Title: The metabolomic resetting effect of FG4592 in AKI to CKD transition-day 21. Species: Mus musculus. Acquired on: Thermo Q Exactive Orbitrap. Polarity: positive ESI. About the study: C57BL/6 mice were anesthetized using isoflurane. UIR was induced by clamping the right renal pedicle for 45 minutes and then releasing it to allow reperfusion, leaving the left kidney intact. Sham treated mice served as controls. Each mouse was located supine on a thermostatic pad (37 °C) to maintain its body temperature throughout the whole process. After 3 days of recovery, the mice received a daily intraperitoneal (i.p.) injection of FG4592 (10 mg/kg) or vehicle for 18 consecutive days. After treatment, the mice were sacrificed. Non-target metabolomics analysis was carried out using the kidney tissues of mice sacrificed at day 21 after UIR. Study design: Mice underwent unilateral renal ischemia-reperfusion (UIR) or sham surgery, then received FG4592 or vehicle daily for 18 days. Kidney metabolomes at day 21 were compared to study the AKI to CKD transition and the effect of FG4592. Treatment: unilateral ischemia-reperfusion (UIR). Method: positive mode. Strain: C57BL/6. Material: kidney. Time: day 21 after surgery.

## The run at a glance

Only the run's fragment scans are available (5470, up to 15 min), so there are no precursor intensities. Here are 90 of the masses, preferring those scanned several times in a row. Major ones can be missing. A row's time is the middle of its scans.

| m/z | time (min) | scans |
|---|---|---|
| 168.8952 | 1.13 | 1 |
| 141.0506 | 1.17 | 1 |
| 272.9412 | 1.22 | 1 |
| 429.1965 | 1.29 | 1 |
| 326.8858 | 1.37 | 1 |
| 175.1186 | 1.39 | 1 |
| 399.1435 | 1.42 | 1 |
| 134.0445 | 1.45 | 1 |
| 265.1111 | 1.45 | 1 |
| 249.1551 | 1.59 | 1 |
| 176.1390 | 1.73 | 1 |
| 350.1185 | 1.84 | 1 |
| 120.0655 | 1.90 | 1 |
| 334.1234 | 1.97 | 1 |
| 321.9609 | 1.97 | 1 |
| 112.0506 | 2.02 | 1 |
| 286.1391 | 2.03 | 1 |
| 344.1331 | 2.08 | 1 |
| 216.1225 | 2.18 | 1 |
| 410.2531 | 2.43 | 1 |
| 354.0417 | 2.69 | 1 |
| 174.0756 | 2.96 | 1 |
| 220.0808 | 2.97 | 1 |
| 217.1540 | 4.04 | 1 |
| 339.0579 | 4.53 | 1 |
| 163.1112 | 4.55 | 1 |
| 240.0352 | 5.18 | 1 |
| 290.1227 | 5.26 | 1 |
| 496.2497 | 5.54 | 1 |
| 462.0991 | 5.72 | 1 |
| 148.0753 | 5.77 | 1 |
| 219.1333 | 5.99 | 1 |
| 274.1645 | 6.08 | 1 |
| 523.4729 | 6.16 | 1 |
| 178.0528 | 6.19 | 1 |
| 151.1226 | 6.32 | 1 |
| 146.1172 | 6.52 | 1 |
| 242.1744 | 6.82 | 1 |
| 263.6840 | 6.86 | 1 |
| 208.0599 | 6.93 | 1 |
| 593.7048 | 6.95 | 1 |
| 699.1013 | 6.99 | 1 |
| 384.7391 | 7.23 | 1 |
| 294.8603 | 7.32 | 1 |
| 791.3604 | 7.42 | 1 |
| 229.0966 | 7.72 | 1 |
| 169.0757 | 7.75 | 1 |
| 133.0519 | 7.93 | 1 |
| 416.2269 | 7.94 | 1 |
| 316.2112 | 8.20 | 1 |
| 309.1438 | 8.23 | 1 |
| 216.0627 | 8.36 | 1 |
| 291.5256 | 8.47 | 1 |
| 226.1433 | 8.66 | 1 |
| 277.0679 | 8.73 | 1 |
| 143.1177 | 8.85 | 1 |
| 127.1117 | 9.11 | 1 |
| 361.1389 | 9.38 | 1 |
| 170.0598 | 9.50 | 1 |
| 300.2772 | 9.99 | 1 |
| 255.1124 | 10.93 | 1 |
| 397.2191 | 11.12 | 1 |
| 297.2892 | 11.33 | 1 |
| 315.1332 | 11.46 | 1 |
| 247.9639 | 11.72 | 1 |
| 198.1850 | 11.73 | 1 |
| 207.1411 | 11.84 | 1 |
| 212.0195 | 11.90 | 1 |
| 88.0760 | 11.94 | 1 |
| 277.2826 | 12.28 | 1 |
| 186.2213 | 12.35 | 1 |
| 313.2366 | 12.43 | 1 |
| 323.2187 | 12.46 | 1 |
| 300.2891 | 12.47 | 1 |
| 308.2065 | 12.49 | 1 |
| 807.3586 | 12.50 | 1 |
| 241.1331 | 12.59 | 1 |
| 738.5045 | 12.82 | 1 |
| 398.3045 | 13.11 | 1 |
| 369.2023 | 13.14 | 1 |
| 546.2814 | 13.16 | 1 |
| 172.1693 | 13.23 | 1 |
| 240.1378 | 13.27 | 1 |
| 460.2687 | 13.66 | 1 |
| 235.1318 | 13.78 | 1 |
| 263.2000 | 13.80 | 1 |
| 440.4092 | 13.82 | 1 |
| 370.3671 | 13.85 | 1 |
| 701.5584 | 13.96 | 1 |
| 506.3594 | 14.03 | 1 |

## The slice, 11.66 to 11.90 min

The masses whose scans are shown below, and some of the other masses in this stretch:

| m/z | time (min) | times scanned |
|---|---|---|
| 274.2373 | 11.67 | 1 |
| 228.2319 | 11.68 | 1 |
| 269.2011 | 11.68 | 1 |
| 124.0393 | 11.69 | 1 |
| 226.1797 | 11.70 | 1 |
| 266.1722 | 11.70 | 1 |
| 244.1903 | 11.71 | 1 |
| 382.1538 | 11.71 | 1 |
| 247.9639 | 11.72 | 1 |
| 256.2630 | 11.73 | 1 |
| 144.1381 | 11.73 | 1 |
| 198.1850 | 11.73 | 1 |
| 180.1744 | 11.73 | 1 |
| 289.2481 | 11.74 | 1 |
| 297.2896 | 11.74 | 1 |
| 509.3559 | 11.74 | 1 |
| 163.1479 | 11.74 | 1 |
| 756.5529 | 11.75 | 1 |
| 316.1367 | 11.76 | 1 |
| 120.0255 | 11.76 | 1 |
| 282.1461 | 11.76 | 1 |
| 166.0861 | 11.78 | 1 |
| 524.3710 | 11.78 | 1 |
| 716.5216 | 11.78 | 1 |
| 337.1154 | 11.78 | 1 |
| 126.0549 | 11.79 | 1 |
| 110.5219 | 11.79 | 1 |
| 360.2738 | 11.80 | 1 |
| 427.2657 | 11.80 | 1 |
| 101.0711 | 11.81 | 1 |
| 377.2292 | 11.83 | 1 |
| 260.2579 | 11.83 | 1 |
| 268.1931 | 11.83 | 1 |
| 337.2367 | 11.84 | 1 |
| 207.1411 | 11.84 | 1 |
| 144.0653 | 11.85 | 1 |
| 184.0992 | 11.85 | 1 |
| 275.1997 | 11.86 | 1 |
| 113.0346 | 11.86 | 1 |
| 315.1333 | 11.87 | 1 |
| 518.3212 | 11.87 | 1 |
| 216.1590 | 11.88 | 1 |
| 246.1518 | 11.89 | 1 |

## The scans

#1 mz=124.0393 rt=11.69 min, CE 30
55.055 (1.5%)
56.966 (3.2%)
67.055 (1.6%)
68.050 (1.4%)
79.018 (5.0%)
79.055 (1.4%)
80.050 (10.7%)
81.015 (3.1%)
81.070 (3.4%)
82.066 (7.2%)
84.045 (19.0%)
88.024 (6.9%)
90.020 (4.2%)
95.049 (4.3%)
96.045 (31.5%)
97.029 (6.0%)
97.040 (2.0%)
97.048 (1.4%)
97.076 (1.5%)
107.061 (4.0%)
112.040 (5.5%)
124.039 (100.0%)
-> Composition C6H6NO2+; not identified further. Estimated probability 1.00.
Assigned peaks:
- 124.039 precursor
- 97.029 C5H5O2+ (HCN lost)
- 96.045 C5H6NO+ (CO lost)
- 80.050 C5H6N+ (CO2 lost)
- 79.018 C5H3O+ (CH3NO lost)
- 68.050 C4H6N+ (C2O2 lost)

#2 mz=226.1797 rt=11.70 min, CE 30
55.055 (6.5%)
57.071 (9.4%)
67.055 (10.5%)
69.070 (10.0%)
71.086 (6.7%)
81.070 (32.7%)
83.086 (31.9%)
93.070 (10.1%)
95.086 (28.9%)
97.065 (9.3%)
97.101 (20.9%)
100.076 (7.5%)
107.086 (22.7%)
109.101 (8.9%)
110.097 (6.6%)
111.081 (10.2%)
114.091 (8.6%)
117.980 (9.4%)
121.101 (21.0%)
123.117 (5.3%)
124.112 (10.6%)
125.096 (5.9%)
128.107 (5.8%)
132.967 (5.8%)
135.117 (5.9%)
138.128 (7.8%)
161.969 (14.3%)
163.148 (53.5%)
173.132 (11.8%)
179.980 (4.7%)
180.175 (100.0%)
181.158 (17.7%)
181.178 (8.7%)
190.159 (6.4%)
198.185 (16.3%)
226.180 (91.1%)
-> Composition C13H24NO2+; not identified further. Estimated probability 1.00.
Assigned peaks:
- 226.180 precursor
- 198.185 C12H24NO+ (CO lost)
- 190.159 C13H20N+ (2 H2O lost)
- 181.158 C12H21O+ (CH3NO lost)
- 180.175 C12H22N+ (CH2O2 lost)
- 173.132 C13H17+ (2 H2O + NH3 lost)
- 163.148 C12H19+ (CH5NO2 lost)
- 138.128 C9H16N+ (C4H8O2 lost)
- 135.117 C10H15+ (C3H9NO2 lost)
- 128.107 C7H14NO+ (C6H10O lost)
- 125.096 C8H13O+
- 124.112 C8H14N+
- 123.117 C9H15+
- 121.101 C9H13+
- 114.091 C6H12NO+
- 111.081 C7H11O+
- 110.097 C7H12N+
- 109.101 C8H13+
- 107.086 C8H11+
- 100.076 C5H10NO+
- 97.101 C7H13+
- 97.065 C6H9O+
- 95.086 C7H11+
- 93.070 C7H9+
- 83.086 C6H11+
- 81.070 C6H9+
- 71.086 C5H11+
- 69.070 C5H9+
- 67.055 C5H7+
- 57.071 C4H9+
- 55.055 C4H7+

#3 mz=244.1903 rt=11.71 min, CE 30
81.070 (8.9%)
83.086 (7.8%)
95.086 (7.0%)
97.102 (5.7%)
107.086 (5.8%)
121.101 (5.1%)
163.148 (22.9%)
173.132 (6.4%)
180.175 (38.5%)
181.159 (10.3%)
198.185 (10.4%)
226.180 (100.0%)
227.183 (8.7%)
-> Ion C13H26NO3+, likely [M+H]+ of C13H25NO3; structure open. Estimated probability 0.98. Likely class: Fatty Acyls.
Assigned peaks:
- 226.180 C13H24NO2+ (H2O lost)
- 198.185 C12H24NO+ (CH2O2 lost)
- 181.159 C12H21O+ (CH5NO2 lost)
- 180.175 C12H22N+ (CH2O2 + H2O lost)
- 173.132 C13H17+
- 163.148 C12H19+
- 121.101 C9H13+
- 107.086 C8H11+
- 97.102 C7H13+
- 95.086 C7H11+
- 83.086 C6H11+
- 81.070 C6H9+
Candidates for C13H25NO3 [M+H]+, with the chance of each:
- 13-amino-13-oxotridecanoic acid, NC(=O)CCCCCCCCCCCC(=O)O (in silico) 0.21
- none of these 0.79

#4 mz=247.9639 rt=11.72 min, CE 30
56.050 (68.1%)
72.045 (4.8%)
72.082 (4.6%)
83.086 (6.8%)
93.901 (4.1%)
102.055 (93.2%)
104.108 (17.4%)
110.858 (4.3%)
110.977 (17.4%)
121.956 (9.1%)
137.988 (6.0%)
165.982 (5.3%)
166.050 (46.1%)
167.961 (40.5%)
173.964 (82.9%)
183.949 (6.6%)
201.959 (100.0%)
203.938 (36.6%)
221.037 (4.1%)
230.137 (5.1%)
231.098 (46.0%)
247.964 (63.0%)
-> Neutral losses: CH2O2 to 201.959, C2H2O3 to 173.964. No formula scored well. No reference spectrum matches.

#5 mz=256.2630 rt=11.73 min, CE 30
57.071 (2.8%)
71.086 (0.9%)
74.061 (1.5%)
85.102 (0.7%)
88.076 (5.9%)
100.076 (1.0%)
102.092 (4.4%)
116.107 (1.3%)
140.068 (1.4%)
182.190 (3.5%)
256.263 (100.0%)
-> Tentative: Palmitamide (C16H33NO, [M+H]+), CCCCCCCCCCCCCCCC(N)=O, or a close isomer. Branching and double-bond position are not determined by this spectrum.
Assigned peaks:
- 256.263 precursor
- 116.107 C6H14NO+
- 102.092 C5H12NO+
- 100.076 C5H10NO+
- 88.076 C4H10NO+
- 85.102 C6H13+
- 74.061 C3H8NO+
- 71.086 C5H11+
- 57.071 C4H9+

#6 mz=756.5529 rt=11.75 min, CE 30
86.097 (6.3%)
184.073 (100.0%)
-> Ion C42H79NO8P+, likely [M+H]+ of C42H78NO8P; structure open. Estimated probability 0.95. Likely class: Glycerophospholipids.
Assigned peaks:
- 184.073 C5H15NO4P+
- 86.097 C5H12N+

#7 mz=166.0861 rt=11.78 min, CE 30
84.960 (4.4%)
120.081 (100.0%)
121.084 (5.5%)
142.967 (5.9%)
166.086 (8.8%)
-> Composition C9H12NO2+; not identified further. Estimated probability 1.00. Likely class: Carboxylic acids and derivatives.
Assigned peaks:
- 166.086 precursor
- 120.081 C8H10N+ (CH2O2 lost)

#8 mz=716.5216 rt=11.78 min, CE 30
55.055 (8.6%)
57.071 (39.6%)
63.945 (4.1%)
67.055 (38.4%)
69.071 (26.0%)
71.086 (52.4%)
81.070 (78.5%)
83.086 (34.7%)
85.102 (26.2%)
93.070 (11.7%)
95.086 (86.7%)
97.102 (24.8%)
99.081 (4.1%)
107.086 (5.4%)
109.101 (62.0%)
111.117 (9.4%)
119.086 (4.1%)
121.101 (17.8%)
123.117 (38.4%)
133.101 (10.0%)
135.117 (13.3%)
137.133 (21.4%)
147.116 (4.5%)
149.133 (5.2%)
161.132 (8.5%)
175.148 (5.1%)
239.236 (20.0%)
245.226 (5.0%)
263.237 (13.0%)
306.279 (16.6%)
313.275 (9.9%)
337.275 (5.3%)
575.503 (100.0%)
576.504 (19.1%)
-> Level 3: PE 34:2 | C39H74NO8P | [M+H]+. Only the total of carbons and double bonds is known.
Assigned peaks:
- 575.503 C37H67O4+
- 337.275 C21H37O3+
- 313.275 C19H37O3+
- 306.279 C20H36NO+
- 263.237 C18H31O+
- 245.226 C18H29+
- 239.236 C16H31O+
- 175.148 C13H19+
- 161.132 C12H17+
- 149.133 C11H17+
- 147.116 C11H15+
- 137.133 C10H17+
- 135.117 C10H15+
- 133.101 C10H13+
- 123.117 C9H15+
- 121.101 C9H13+
- 119.086 C9H11+
- 111.117 C8H15+
- 109.101 C8H13+
- 107.086 C8H11+
- 99.081 C6H11O+
- 97.102 C7H13+
- 95.086 C7H11+
- 93.070 C7H9+
- 85.102 C6H13+
- 83.086 C6H11+
- 81.070 C6H9+
- 71.086 C5H11+
- 69.071 C5H9+
- 67.055 C5H7+
- 57.071 C4H9+
- 55.055 C4H7+

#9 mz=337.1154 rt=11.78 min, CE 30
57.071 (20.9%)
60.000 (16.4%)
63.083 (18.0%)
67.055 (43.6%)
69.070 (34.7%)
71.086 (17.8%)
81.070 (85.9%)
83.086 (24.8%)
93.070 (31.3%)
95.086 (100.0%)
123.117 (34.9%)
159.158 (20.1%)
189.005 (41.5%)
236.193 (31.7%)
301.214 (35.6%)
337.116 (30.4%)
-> Ion C17H18N2NaO4+, likely [M+Na]+ of C17H18N2O4; structure open. This ion alone may not settle the call. Estimated probability 0.92.
Assigned peaks:
- 337.116 precursor
- 123.117 C9H15+
- 95.086 C7H11+
- 93.070 C7H9+
- 83.086 C6H11+
- 81.070 C6H9+
- 71.086 C5H11+
- 69.070 C5H9+
- 67.055 C5H7+
- 57.071 C4H9+

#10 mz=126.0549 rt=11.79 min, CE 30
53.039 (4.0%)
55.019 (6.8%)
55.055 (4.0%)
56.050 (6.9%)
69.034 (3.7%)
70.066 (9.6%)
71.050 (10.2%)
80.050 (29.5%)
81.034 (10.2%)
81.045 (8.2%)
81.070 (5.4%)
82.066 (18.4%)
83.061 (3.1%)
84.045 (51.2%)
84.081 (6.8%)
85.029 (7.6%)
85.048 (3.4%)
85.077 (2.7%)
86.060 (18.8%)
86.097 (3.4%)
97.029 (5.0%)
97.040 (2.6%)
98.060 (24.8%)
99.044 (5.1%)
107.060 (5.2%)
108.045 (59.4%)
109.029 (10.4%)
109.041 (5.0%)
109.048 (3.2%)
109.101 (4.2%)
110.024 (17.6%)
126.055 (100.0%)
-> Ion C6H8NO2+, likely [M+H]+ of C6H7NO2; structure open. Estimated probability 0.79.
Assigned peaks:
- 126.055 precursor
- 110.024 C5H4NO2+ (CH4 lost)
- 109.029 C6H5O2+ (NH3 lost)
- 108.045 C6H6NO+ (H2O lost)
- 99.044 C5H7O2+ (HCN lost)
- 98.060 C5H8NO+ (CO lost)
- 97.029 C5H5O2+ (CH3N lost)
- 85.029 C4H5O2+ (C2H3N lost)
- 84.045 C4H6NO+ (C2H2O lost)
- 82.066 C5H8N+ (CO2 lost)
- 81.034 C5H5O+ (CH3NO lost)
- 80.050 C5H6N+ (CH2O2 lost)
- 71.050 C4H7O+ (C2HNO lost)
- 70.066 C4H8N+ (C2O2 lost)
- 69.034 C4H5O+ (C2H3NO lost)
- 56.050 C3H6N+ (C3H2O2 lost)
- 55.055 C4H7+ (C2HNO2 lost)
- 55.019 C3H3O+ (C3H5NO lost)
- 53.039 C4H5+ (C2H3NO2 lost)

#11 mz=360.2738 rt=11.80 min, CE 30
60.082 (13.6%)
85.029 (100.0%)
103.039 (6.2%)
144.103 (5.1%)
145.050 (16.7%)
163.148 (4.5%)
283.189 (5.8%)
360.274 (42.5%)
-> CAR 12:0;O, C19H37NO5, [M+H]+; acylcarnitine by its class-specific fragments.
Assigned peaks:
- 360.274 precursor
- 163.148 C12H19+
- 145.050 C6H9O4+
- 144.103 C7H14NO2+
- 103.039 C4H7O3+
- 85.029 C4H5O2+
- 60.082 C3H10N+

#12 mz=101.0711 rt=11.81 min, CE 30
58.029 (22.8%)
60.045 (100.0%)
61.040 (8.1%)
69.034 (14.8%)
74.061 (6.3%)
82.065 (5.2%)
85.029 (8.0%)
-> Composition C4H9N2O+; not identified further. Estimated probability 0.99.
Assigned peaks:
- 74.061 C3H8NO+ (HCN lost)
- 60.045 C2H6NO+ (C2H3N lost)
- 58.029 C2H4NO+ (C2H5N lost)

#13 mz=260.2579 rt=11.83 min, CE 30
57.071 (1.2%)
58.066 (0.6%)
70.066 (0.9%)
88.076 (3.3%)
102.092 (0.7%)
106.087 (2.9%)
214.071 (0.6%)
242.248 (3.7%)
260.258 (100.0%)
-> Composition C15H34NO2+; not identified further. Estimated probability 1.00. Likely class: Fatty Acyls.
Assigned peaks:
- 260.258 precursor
- 242.248 C15H32NO+ (H2O lost)
- 57.071 C4H9+

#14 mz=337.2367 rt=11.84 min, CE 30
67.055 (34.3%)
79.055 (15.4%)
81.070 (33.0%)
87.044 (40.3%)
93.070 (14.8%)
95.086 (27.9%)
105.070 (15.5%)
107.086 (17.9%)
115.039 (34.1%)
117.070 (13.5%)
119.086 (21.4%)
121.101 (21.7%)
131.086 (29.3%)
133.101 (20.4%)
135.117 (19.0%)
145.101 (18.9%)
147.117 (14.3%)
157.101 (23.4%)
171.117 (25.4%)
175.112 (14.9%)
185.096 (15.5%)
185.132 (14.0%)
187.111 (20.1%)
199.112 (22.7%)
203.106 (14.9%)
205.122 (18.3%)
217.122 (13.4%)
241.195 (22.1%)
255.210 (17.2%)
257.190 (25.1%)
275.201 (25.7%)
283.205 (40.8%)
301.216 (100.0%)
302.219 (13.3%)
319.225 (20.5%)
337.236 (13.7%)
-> Composition C20H33O4+; not identified further. Estimated probability 1.00.
Assigned peaks:
- 337.236 precursor
- 301.216 C20H29O2+ (2 H2O lost)
- 283.205 C20H27O+ (3 H2O lost)
- 275.201 C18H27O2+ (C2H6O2 lost)
- 257.190 C18H25O+
- 255.210 C19H27+
- 241.195 C18H25+
- 205.122 C13H17O2+
- 185.132 C14H17+
- 185.096 C13H13O+
- 175.112 C12H15O+
- 171.117 C13H15+
- 157.101 C12H13+
- 147.117 C11H15+
- 145.101 C11H13+
- 135.117 C10H15+
- 133.101 C10H13+
- 131.086 C10H11+
- 121.101 C9H13+
- 119.086 C9H11+
- 117.070 C9H9+
- 115.039 C5H7O3+
- 107.086 C8H11+
- 105.070 C8H9+
- 95.086 C7H11+
- 93.070 C7H9+
- 87.044 C4H7O2+
- 81.070 C6H9+
- 79.055 C6H7+
- 67.055 C5H7+

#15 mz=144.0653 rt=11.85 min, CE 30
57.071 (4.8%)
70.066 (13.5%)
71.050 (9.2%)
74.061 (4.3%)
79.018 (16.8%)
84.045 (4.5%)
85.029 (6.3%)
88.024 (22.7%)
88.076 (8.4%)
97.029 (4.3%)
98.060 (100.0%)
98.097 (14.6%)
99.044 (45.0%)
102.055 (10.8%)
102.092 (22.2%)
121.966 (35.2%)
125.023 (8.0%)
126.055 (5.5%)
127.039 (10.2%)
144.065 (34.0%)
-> Composition C6H10NO3+; not identified further. Estimated probability 0.98.
Assigned peaks:
- 144.065 precursor
- 127.039 C6H7O3+ (NH3 lost)
- 126.055 C6H8NO2+ (H2O lost)
- 102.055 C4H8NO2+ (C2H2O lost)
- 99.044 C5H7O2+ (CH3NO lost)
- 98.060 C5H8NO+ (CH2O2 lost)
- 97.029 C5H5O2+ (CH5NO lost)
- 88.076 C4H10NO+ (C2O2 lost)
- 85.029 C4H5O2+ (C2H5NO lost)
- 84.045 C4H6NO+ (C2H4O2 lost)
- 79.018 C5H3O+
- 74.061 C3H8NO+ (C3H2O2 lost)
- 71.050 C4H7O+ (C2H3NO2 lost)
- 70.066 C4H8N+ (C2H2O3 lost)
- 57.071 C4H9+ (C2HNO3 lost)

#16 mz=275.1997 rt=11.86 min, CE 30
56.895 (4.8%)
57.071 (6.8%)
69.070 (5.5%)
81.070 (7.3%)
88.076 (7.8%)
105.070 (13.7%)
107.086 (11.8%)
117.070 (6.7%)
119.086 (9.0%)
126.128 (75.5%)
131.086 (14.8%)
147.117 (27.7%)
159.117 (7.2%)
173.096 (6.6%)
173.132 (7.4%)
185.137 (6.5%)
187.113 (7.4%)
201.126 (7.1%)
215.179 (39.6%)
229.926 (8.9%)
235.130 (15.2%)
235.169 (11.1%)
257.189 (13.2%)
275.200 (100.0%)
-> Ion formula probably C18H27O2+. Estimated probability 0.80.
Assigned peaks:
- 275.200 precursor
- 257.189 C18H25O+ (H2O lost)
- 235.169 C15H23O2+ (C3H4 lost)
- 215.179 C16H23+ (C2H4O2 lost)
- 187.113 C13H15O+ (C5H12O lost)
- 173.132 C13H17+
- 173.096 C12H13O+
- 159.117 C12H15+
- 147.117 C11H15+
- 131.086 C10H11+
- 119.086 C9H11+
- 117.070 C9H9+
- 107.086 C8H11+
- 105.070 C8H9+
- 81.070 C6H9+
- 69.070 C5H9+
- 57.071 C4H9+

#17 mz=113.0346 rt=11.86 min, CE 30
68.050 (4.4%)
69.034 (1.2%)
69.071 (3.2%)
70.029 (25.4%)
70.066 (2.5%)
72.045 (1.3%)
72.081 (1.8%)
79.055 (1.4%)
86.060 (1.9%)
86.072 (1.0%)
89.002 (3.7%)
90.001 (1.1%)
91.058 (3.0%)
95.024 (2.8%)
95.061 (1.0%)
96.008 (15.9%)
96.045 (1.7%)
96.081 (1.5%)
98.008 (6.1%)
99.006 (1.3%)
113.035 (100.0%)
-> Ion C4H5N2O2+, likely [M+H]+ of C4H4N2O2; structure open. Estimated probability 0.90.
Assigned peaks:
- 113.035 precursor
- 96.008 C4H2NO2+ (NH3 lost)
- 95.024 C4H3N2O+ (H2O lost)
- 70.029 C3H4NO+ (HNCO lost)
Candidates for C4H4N2O2 [M+H]+, with the chance of each:
- Uracil, O=c1cc[nH]c(=O)[nH]1 0.32
- none of these 0.68

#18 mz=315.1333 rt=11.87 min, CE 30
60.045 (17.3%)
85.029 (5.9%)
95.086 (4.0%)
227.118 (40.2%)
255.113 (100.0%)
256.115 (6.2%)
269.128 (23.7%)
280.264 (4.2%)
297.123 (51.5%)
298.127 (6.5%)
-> Comes out with scan 9, and together they fit one molecule, C17H18N2O4, as [M+Na]+ there and [M+H]+ here. The ion is then C17H19N2O4+.
Assigned peaks:
- 297.123 C17H17N2O3+ (H2O lost)
- 269.128 C16H17N2O2+ (CH2O2 lost)
- 255.113 C15H15N2O2+ (C2H4O2 lost)
- 227.118 C14H15N2O+ (C3H4O3 lost)
- 95.086 C7H11+
- 85.029 C4H5O2+
- 60.045 C2H6NO+

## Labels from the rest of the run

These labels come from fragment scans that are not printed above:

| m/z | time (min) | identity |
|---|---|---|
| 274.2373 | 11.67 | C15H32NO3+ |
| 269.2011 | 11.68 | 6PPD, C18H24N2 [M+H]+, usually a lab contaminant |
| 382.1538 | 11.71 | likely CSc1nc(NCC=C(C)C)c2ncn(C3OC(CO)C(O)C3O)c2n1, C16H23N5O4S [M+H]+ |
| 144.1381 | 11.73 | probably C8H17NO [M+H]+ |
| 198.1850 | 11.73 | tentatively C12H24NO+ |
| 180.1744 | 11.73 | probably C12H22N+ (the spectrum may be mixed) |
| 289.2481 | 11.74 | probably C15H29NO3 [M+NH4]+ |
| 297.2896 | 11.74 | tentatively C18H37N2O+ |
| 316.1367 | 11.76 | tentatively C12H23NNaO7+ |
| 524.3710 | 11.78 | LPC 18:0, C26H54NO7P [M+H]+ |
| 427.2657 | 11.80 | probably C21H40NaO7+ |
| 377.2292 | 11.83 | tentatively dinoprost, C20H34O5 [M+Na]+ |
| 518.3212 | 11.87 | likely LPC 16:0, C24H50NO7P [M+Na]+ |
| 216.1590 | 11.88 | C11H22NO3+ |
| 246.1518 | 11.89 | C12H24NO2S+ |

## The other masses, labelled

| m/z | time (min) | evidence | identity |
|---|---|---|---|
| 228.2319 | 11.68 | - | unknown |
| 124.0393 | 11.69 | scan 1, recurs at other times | C6H6NO2+ (perhaps background, or a peak's tail) |
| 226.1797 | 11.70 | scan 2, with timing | probably [M+H-H2O]+ of the molecule that gives 244.1903 (C13H25NO3) |
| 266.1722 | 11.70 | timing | probably [M+Na]+ of the molecule that gives 244.1903 (C13H25NO3) |
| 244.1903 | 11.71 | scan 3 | probably C13H25NO3 [M+H]+ |
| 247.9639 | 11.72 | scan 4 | unknown |
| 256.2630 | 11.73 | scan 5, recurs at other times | tentatively Palmitamide or an isomer, C16H33NO [M+H]+, usually a lab contaminant (perhaps background, or a peak's tail) |
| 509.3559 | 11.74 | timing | probably [2M+Na]+ of the molecule that gives 244.1903 (C13H25NO3) |
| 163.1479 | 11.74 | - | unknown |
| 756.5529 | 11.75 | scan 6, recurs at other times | probably C42H78NO8P [M+H]+ (perhaps background, or a peak's tail) |
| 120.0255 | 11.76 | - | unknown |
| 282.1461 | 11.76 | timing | probably [M+K]+ of the molecule that gives 244.1903 (C13H25NO3) |
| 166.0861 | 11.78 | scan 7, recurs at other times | C9H12NO2+ (perhaps background, or a peak's tail) |
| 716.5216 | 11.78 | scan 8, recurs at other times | PE 34:2, C39H74NO8P [M+H]+ (perhaps background, or a peak's tail) |
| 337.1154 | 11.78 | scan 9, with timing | probably [M+Na]+ of the molecule that gives 315.1333 (C17H18N2O4) |
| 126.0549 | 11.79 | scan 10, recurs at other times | probably C6H7NO2 [M+H]+ (perhaps background, or a peak's tail) |
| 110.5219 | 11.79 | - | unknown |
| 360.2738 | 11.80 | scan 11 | CAR 12:0;O, C19H37NO5 [M+H]+ |
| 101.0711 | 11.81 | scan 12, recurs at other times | C4H9N2O+ (perhaps background, or a peak's tail) |
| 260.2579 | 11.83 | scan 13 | C15H34NO2+ |
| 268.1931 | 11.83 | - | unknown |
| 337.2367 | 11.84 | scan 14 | C20H33O4+ |
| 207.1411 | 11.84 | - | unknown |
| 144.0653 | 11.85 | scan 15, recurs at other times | C6H10NO3+ (perhaps background, or a peak's tail) |
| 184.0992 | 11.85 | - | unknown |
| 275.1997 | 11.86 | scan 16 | tentatively C18H27O2+ |
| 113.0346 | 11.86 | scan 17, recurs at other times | probably C4H4N2O2 [M+H]+ (perhaps background, or a peak's tail) |
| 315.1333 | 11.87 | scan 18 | probably C17H18N2O4 [M+H]+ |

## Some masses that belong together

- At 11.71 min, 5 masses probably come from one molecule, C13H25NO3: 244.1903 [M+H]+, 266.1722 [M+Na]+, 282.1461 [M+K]+, 226.1797 [M+H-H2O]+ and 509.3559 [2M+Na]+.
- At 11.87 min, 2 masses probably come from one molecule, C17H18N2O4: 315.1333 [M+H]+ and 337.1154 [M+Na]+.